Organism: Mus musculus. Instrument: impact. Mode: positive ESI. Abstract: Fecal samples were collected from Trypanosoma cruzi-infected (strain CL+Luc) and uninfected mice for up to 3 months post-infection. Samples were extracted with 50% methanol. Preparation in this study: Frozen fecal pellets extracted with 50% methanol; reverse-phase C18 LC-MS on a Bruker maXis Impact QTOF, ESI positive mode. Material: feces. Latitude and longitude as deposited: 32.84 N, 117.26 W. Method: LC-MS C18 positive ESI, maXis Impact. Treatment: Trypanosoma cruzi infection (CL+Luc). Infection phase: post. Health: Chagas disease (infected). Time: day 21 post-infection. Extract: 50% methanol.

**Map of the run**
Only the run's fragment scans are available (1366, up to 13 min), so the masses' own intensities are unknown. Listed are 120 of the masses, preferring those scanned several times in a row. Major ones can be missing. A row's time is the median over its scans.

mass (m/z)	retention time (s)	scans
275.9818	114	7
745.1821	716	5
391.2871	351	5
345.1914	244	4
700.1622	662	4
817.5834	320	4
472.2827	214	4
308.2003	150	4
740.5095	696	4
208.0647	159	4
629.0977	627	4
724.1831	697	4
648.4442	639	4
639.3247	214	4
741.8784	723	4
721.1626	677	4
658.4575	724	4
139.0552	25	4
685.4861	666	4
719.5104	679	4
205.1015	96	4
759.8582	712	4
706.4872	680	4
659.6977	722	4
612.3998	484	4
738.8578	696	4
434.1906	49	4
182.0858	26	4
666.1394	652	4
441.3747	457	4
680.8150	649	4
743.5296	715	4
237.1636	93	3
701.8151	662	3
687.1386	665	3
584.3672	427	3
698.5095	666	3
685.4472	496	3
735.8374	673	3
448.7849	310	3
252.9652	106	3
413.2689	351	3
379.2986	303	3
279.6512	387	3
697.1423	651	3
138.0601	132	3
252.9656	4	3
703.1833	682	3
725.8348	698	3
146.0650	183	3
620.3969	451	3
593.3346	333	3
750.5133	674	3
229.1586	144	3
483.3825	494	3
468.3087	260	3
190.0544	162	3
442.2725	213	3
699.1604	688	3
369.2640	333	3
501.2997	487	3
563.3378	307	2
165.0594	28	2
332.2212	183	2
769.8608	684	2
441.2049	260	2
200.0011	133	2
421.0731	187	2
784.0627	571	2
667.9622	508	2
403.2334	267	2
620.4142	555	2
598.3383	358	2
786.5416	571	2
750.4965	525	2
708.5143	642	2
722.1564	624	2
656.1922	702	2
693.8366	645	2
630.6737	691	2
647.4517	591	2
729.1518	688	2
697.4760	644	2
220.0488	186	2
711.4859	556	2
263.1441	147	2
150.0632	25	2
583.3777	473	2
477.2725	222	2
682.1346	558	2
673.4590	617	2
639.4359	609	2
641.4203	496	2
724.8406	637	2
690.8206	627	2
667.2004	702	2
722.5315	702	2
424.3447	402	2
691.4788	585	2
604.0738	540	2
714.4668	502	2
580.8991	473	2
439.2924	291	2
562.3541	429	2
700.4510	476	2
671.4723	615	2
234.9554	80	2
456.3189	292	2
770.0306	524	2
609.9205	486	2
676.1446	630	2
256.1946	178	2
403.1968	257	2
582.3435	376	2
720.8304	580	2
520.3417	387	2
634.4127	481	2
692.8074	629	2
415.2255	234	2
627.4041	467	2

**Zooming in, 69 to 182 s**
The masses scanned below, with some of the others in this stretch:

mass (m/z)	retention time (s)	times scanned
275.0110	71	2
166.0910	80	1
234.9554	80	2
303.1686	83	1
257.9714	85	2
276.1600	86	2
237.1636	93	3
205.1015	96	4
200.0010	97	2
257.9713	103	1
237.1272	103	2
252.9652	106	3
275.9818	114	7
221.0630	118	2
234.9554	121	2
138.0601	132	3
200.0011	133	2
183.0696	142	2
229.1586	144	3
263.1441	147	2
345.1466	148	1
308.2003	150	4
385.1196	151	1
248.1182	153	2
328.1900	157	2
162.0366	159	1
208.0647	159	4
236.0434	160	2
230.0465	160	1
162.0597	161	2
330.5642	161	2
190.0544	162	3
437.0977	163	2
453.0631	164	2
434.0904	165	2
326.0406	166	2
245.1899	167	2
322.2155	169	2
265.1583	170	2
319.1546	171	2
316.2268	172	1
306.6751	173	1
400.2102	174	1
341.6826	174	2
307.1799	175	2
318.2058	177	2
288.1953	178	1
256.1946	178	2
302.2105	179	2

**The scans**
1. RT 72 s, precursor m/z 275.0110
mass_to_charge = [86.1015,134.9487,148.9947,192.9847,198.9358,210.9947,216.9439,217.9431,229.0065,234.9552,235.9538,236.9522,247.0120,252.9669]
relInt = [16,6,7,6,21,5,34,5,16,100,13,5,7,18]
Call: Likely inorganic or metal-containing ion. Confidence 0.80.

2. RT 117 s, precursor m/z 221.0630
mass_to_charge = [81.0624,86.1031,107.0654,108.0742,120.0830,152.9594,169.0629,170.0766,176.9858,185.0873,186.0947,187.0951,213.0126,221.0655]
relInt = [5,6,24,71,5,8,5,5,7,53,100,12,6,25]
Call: Ion formula probably C9H15Cl2N2+. A better scan would help confirm this. Much of the strong signal is not assigned to this ion.

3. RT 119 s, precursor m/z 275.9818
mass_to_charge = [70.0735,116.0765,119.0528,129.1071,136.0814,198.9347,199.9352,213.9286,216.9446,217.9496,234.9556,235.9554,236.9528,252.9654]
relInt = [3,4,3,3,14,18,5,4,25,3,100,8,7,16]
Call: Likely inorganic or metal-containing ion. Confidence 0.80.

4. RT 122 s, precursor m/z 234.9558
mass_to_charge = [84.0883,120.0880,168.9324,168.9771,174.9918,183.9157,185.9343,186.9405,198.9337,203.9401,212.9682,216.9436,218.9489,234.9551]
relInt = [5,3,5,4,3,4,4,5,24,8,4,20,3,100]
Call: Likely inorganic or metal-containing ion. Confidence 0.80.

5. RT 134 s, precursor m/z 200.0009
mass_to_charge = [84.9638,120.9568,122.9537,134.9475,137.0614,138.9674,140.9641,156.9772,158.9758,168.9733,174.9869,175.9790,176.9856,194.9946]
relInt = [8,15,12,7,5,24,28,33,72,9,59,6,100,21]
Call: Likely inorganic or metal-containing ion. Confidence 0.80.

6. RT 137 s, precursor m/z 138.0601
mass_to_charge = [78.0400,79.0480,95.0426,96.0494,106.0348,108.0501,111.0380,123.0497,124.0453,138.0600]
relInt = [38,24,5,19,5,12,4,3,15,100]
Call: Mass differences fit CH2O to 108.0501, CH4O to 106.0348, C2H2O to 96.0494.

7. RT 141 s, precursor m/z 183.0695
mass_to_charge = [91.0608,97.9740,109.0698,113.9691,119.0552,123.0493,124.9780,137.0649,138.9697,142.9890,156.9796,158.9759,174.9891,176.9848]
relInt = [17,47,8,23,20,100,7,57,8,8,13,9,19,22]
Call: Mass differences fit CH2O2 to 137.0649, C2H4O2 to 123.0493.

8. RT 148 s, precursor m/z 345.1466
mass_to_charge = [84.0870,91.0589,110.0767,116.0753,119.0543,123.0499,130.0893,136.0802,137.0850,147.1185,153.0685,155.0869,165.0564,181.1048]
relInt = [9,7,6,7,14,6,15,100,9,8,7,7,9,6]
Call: Composition C18H21N2O5+; not identified further. A better scan would help confirm this. Much of the strong signal is not assigned to this ion.

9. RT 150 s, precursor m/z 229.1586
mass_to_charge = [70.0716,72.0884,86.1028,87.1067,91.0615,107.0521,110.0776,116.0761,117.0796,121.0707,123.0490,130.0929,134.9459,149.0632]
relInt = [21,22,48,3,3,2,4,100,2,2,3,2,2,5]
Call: Ion formula probably C16H21O+. Possibly formed in the source. Much of the strong signal is not assigned to this ion.

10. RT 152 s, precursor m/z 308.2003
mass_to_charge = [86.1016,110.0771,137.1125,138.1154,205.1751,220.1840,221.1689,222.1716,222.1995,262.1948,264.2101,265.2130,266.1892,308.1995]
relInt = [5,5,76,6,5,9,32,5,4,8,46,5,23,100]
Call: Ion formula probably C16H26N3O3+. A better scan would help confirm this.

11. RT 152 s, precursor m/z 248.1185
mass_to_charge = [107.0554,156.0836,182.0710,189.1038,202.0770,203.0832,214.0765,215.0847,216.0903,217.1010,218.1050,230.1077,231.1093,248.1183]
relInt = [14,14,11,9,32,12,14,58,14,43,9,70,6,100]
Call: Mass differences fit H2O to 230.1077, C2H6O to 202.0770.

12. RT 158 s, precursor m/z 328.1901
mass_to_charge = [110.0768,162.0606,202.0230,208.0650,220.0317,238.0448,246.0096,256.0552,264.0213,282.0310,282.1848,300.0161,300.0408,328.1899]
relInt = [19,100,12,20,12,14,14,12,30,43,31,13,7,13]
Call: Composition C15H26N3O5+; not identified further. A better scan would help confirm this. Much of the strong signal is not assigned to this ion.

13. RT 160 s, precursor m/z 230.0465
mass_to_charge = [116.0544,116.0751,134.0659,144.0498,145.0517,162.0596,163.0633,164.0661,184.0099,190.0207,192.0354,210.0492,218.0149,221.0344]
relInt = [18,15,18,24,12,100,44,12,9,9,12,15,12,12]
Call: Likely formula C7H13NO4S ([M+Na]+, ion C7H13NNaO4S+). Confidence 0.78. Likely class: Carboxylic acids and derivatives. Another ion of the same compound would help confirm this.
Assigned peaks:
- m/z 116.0544 C5H10NS+
- m/z 144.0498 C6H10NOS+ (loss of CH3NaO3)
- m/z 145.0517 C6H9O4+ (loss of CH4NNaS)
- m/z 162.0596 C6H12NO2S+ (loss of CHNaO2)
- m/z 192.0354 C6H10NO4S+ (loss of CH3Na)

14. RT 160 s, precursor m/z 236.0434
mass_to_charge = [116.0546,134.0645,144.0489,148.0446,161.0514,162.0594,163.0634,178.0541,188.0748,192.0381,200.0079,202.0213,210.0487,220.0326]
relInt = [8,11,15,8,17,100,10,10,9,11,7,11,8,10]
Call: Formula candidates: C8H14NO3S2+, score 0.10.

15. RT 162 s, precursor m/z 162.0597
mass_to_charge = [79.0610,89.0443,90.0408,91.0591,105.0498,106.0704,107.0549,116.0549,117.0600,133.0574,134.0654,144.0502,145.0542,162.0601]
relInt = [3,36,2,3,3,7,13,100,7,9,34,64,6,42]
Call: Likely formula C6H11NO2S ([M+H]+, ion C6H12NO2S+). A better scan would help confirm this. Confidence 0.78.
Assigned peaks:
- m/z 106.0704 C4H12NS+ (loss of C2O2)
- m/z 116.0549 C5H10NS+ (loss of CH2O2)
- m/z 134.0654 C5H12NOS+ (loss of CO)
- m/z 162.0601 C6H12NO2S+ (precursor)

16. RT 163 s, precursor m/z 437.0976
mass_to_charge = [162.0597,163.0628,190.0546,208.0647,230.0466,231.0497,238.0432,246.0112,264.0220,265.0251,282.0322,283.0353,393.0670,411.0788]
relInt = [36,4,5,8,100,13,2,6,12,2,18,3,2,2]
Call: Ion formula probably C20H18N2NaO8+. Confidence 0.87.
Assigned peaks:
- m/z 230.0466 C12H8NO4+

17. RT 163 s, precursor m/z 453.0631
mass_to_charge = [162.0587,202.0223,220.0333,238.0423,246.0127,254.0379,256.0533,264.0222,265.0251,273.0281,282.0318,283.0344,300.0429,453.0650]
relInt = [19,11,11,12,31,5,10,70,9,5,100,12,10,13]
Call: Formula candidates: C18H17N2O10S+, score 0.15.

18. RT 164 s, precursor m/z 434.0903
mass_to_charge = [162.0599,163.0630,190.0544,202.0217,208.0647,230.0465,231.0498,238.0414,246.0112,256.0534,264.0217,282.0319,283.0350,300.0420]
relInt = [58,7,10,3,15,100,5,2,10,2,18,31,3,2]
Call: Formula candidates: C15H20N3O10S+, score 0.11.

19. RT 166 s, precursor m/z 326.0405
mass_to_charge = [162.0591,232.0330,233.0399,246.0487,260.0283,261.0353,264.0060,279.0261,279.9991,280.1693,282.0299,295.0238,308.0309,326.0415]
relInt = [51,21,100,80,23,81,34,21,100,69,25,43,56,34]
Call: Composition C11H12N5O3S2+; not identified further.

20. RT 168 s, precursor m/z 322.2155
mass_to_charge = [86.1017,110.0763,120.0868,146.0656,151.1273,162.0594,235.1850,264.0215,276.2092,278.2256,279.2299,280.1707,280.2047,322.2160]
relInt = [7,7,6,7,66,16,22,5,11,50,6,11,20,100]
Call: Mass differences fit C2H2O to 280.2047, C3H6 to 280.1707, CO2 to 278.2256, CH2O2 to 276.2092.

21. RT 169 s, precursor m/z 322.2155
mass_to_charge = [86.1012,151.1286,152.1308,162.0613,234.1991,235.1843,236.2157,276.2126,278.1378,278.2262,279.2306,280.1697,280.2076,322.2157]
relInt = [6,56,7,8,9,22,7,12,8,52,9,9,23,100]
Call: Mass differences fit C3H6 to 280.1697, CO2 to 278.2262, C3H2O3 to 236.2157.

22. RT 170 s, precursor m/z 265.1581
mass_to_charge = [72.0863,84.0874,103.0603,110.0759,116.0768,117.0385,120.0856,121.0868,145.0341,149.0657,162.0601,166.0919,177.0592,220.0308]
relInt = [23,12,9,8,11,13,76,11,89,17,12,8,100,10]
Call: Likely formula C14H20N2O3 ([M+H]+, ion C14H21N2O3+). Much of the strong signal is not assigned to this ion.

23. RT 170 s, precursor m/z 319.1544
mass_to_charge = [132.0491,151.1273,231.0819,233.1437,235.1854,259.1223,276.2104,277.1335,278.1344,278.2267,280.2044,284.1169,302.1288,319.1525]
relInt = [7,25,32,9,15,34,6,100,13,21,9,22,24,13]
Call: Ion formula probably C14H19N6O3+. A better scan would help confirm this. Confidence 0.74.
Assigned peaks:
- m/z 259.1223 C13H15N4O2+ (loss of CH4N2O)
- m/z 277.1335 C13H17N4O3+ (loss of CH2N2)
- m/z 284.1169 C14H14N5O2+ (loss of H2O + NH3)
- m/z 302.1288 C14H16N5O3+ (loss of NH3)
- m/z 319.1525 C14H19N6O3+ (precursor)

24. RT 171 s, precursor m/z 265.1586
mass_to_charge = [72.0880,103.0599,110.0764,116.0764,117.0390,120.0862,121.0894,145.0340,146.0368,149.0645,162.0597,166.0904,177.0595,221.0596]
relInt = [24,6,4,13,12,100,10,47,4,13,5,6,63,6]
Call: Likely formula C14H20N2O3 ([M+H]+, ion C14H21N2O3+). Much of the strong signal is not assigned to this ion.

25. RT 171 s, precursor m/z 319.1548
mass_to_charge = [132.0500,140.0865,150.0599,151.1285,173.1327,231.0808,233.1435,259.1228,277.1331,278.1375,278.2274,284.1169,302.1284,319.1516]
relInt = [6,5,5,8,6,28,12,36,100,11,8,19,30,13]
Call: Ion formula probably C14H19N6O3+. A better scan would help confirm this. Confidence 0.72.
Assigned peaks:
- m/z 259.1228 C13H15N4O2+ (loss of CH4N2O)
- m/z 277.1331 C13H17N4O3+ (loss of CH2N2)
- m/z 284.1169 C14H14N5O2+ (loss of H2O + NH3)
- m/z 302.1284 C14H16N5O3+ (loss of NH3)
- m/z 319.1516 C14H19N6O3+ (precursor)

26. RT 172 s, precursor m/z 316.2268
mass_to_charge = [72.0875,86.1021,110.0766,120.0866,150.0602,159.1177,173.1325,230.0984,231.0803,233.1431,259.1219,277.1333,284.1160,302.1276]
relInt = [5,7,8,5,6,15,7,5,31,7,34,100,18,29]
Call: Ion formula probably C15H30N3O4+. A better scan would help confirm this. Much of the strong signal is not assigned to this ion.

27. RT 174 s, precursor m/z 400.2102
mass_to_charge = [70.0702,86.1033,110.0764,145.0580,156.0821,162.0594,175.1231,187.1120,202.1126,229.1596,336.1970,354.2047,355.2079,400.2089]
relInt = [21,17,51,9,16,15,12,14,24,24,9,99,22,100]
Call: Mass differences fit CH2O2 to 354.2047. By mass alone: 156.0821 C11H10N+.

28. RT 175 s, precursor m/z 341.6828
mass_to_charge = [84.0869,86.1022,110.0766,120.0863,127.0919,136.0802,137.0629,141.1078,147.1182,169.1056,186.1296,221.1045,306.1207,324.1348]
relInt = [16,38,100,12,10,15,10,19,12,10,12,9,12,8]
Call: No annotation.

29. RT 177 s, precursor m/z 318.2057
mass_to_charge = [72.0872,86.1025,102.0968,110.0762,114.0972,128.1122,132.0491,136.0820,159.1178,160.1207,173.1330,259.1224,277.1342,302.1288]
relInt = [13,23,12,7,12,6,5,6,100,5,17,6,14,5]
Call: Likely formula C14H27N3O5 ([M+H]+, ion C14H28N3O5+). Confidence 0.84. Likely class: Carboxylic acids and derivatives. A better scan would help confirm this.
Assigned peaks:
- m/z 159.1178 C12H15+
- m/z 173.1330 C13H17+
Ranked candidates for C14H27N3O5 [M+H]+:
- Ser-Val-Leu, CC(C)CC(NC(=O)C(NC(=O)C(N)CO)C(C)C)C(=O)O 0.11
- Ser-Val-Ile, CCC(C)C(NC(=O)C(NC(=O)C(N)CO)C(C)C)C(=O)O 0.06
- not listed 0.83

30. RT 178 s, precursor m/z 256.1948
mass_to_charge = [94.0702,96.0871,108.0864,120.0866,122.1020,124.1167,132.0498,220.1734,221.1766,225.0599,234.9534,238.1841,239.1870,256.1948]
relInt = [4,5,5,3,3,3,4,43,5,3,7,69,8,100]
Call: Mass differences fit H2O to 238.1841, 2 H2O to 220.1734.

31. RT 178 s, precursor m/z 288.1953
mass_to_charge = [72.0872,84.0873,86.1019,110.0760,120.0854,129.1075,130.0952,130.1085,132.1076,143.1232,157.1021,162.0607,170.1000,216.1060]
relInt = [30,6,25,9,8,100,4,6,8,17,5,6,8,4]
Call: Likely formula C13H25N3O4 ([M+H]+, ion C13H26N3O4+). Much of the strong signal is not assigned to this ion.

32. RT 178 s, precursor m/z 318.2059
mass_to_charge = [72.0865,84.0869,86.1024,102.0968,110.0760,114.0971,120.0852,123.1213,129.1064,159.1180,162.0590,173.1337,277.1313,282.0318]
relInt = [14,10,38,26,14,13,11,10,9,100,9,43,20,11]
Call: Ion formula probably C14H28N3O5+. A better scan would help confirm this.

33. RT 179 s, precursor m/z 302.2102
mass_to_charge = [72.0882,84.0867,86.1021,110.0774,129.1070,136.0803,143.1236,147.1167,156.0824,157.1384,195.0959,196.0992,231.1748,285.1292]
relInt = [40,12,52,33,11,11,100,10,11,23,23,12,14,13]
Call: Ion formula probably C14H28N3O4+. Much of the strong signal is not assigned to this ion.

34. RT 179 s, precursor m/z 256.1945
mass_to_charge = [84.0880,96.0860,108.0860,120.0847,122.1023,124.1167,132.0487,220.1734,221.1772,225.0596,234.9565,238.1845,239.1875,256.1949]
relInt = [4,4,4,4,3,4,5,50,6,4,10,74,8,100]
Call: Ion formula probably C14H26NO3+. A better scan would help confirm this.

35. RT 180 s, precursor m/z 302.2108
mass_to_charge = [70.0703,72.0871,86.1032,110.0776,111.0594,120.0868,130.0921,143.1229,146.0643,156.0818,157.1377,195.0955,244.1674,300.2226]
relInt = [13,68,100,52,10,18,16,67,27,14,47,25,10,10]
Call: Ion formula probably C14H28N3O4+. A better scan would help confirm this. Much of the strong signal is not assigned to this ion.

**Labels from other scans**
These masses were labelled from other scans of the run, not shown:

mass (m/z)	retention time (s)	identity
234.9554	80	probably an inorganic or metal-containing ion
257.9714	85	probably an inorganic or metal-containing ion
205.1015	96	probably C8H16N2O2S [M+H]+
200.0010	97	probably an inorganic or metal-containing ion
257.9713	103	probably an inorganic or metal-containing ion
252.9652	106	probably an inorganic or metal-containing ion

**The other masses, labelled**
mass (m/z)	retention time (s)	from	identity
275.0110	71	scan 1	probably an inorganic or metal-containing ion
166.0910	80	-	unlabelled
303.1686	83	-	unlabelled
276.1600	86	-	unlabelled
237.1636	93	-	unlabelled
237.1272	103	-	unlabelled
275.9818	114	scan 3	probably an inorganic or metal-containing ion
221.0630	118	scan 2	tentatively C9H15Cl2N2+ (the spectrum may be mixed)
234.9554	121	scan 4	probably an inorganic or metal-containing ion
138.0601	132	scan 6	unlabelled
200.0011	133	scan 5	probably an inorganic or metal-containing ion
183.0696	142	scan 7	unlabelled
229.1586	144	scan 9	tentatively C16H21O+ (the spectrum may be mixed)
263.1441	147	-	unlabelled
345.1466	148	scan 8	probably C18H21N2O5+ (the spectrum may be mixed)
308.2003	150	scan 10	tentatively C16H26N3O3+
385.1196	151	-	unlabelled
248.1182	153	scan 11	unlabelled
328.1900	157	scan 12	probably C15H26N3O5+ (the spectrum may be mixed)
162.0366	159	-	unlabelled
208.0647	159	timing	probably [M+H]+ of the molecule that gives 230.0465 (C7H13NO4S)
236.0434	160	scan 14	unlabelled
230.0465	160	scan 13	probably C7H13NO4S [M+Na]+
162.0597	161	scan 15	probably C6H11NO2S [M+H]+
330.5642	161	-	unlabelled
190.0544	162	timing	probably [M+H-H2O]+ of the molecule that gives 230.0465 (C7H13NO4S)
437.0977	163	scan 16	tentatively C20H18N2NaO8+
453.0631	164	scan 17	unlabelled
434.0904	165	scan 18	unlabelled
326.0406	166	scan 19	probably C11H12N5O3S2+
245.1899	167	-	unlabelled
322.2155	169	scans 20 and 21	unlabelled
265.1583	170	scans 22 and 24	probably C14H20N2O3 [M+H]+ (the spectrum may be mixed)
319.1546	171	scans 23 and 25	tentatively C14H19N6O3+
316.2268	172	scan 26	tentatively C15H30N3O4+ (the spectrum may be mixed)
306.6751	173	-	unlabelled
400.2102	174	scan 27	unlabelled
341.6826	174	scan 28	unlabelled
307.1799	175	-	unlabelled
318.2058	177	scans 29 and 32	probably C14H27N3O5 [M+H]+
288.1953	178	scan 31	probably C13H25N3O4 [M+H]+ (the spectrum may be mixed)
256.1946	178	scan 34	tentatively C14H26NO3+
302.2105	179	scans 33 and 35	tentatively C14H28N3O4+ (the spectrum may be mixed)

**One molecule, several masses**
- At 160 s, 3 masses probably come from one molecule, C7H13NO4S: 230.0465 [M+Na]+, 208.0647 [M+H]+ and 190.0544 [M+H-H2O]+.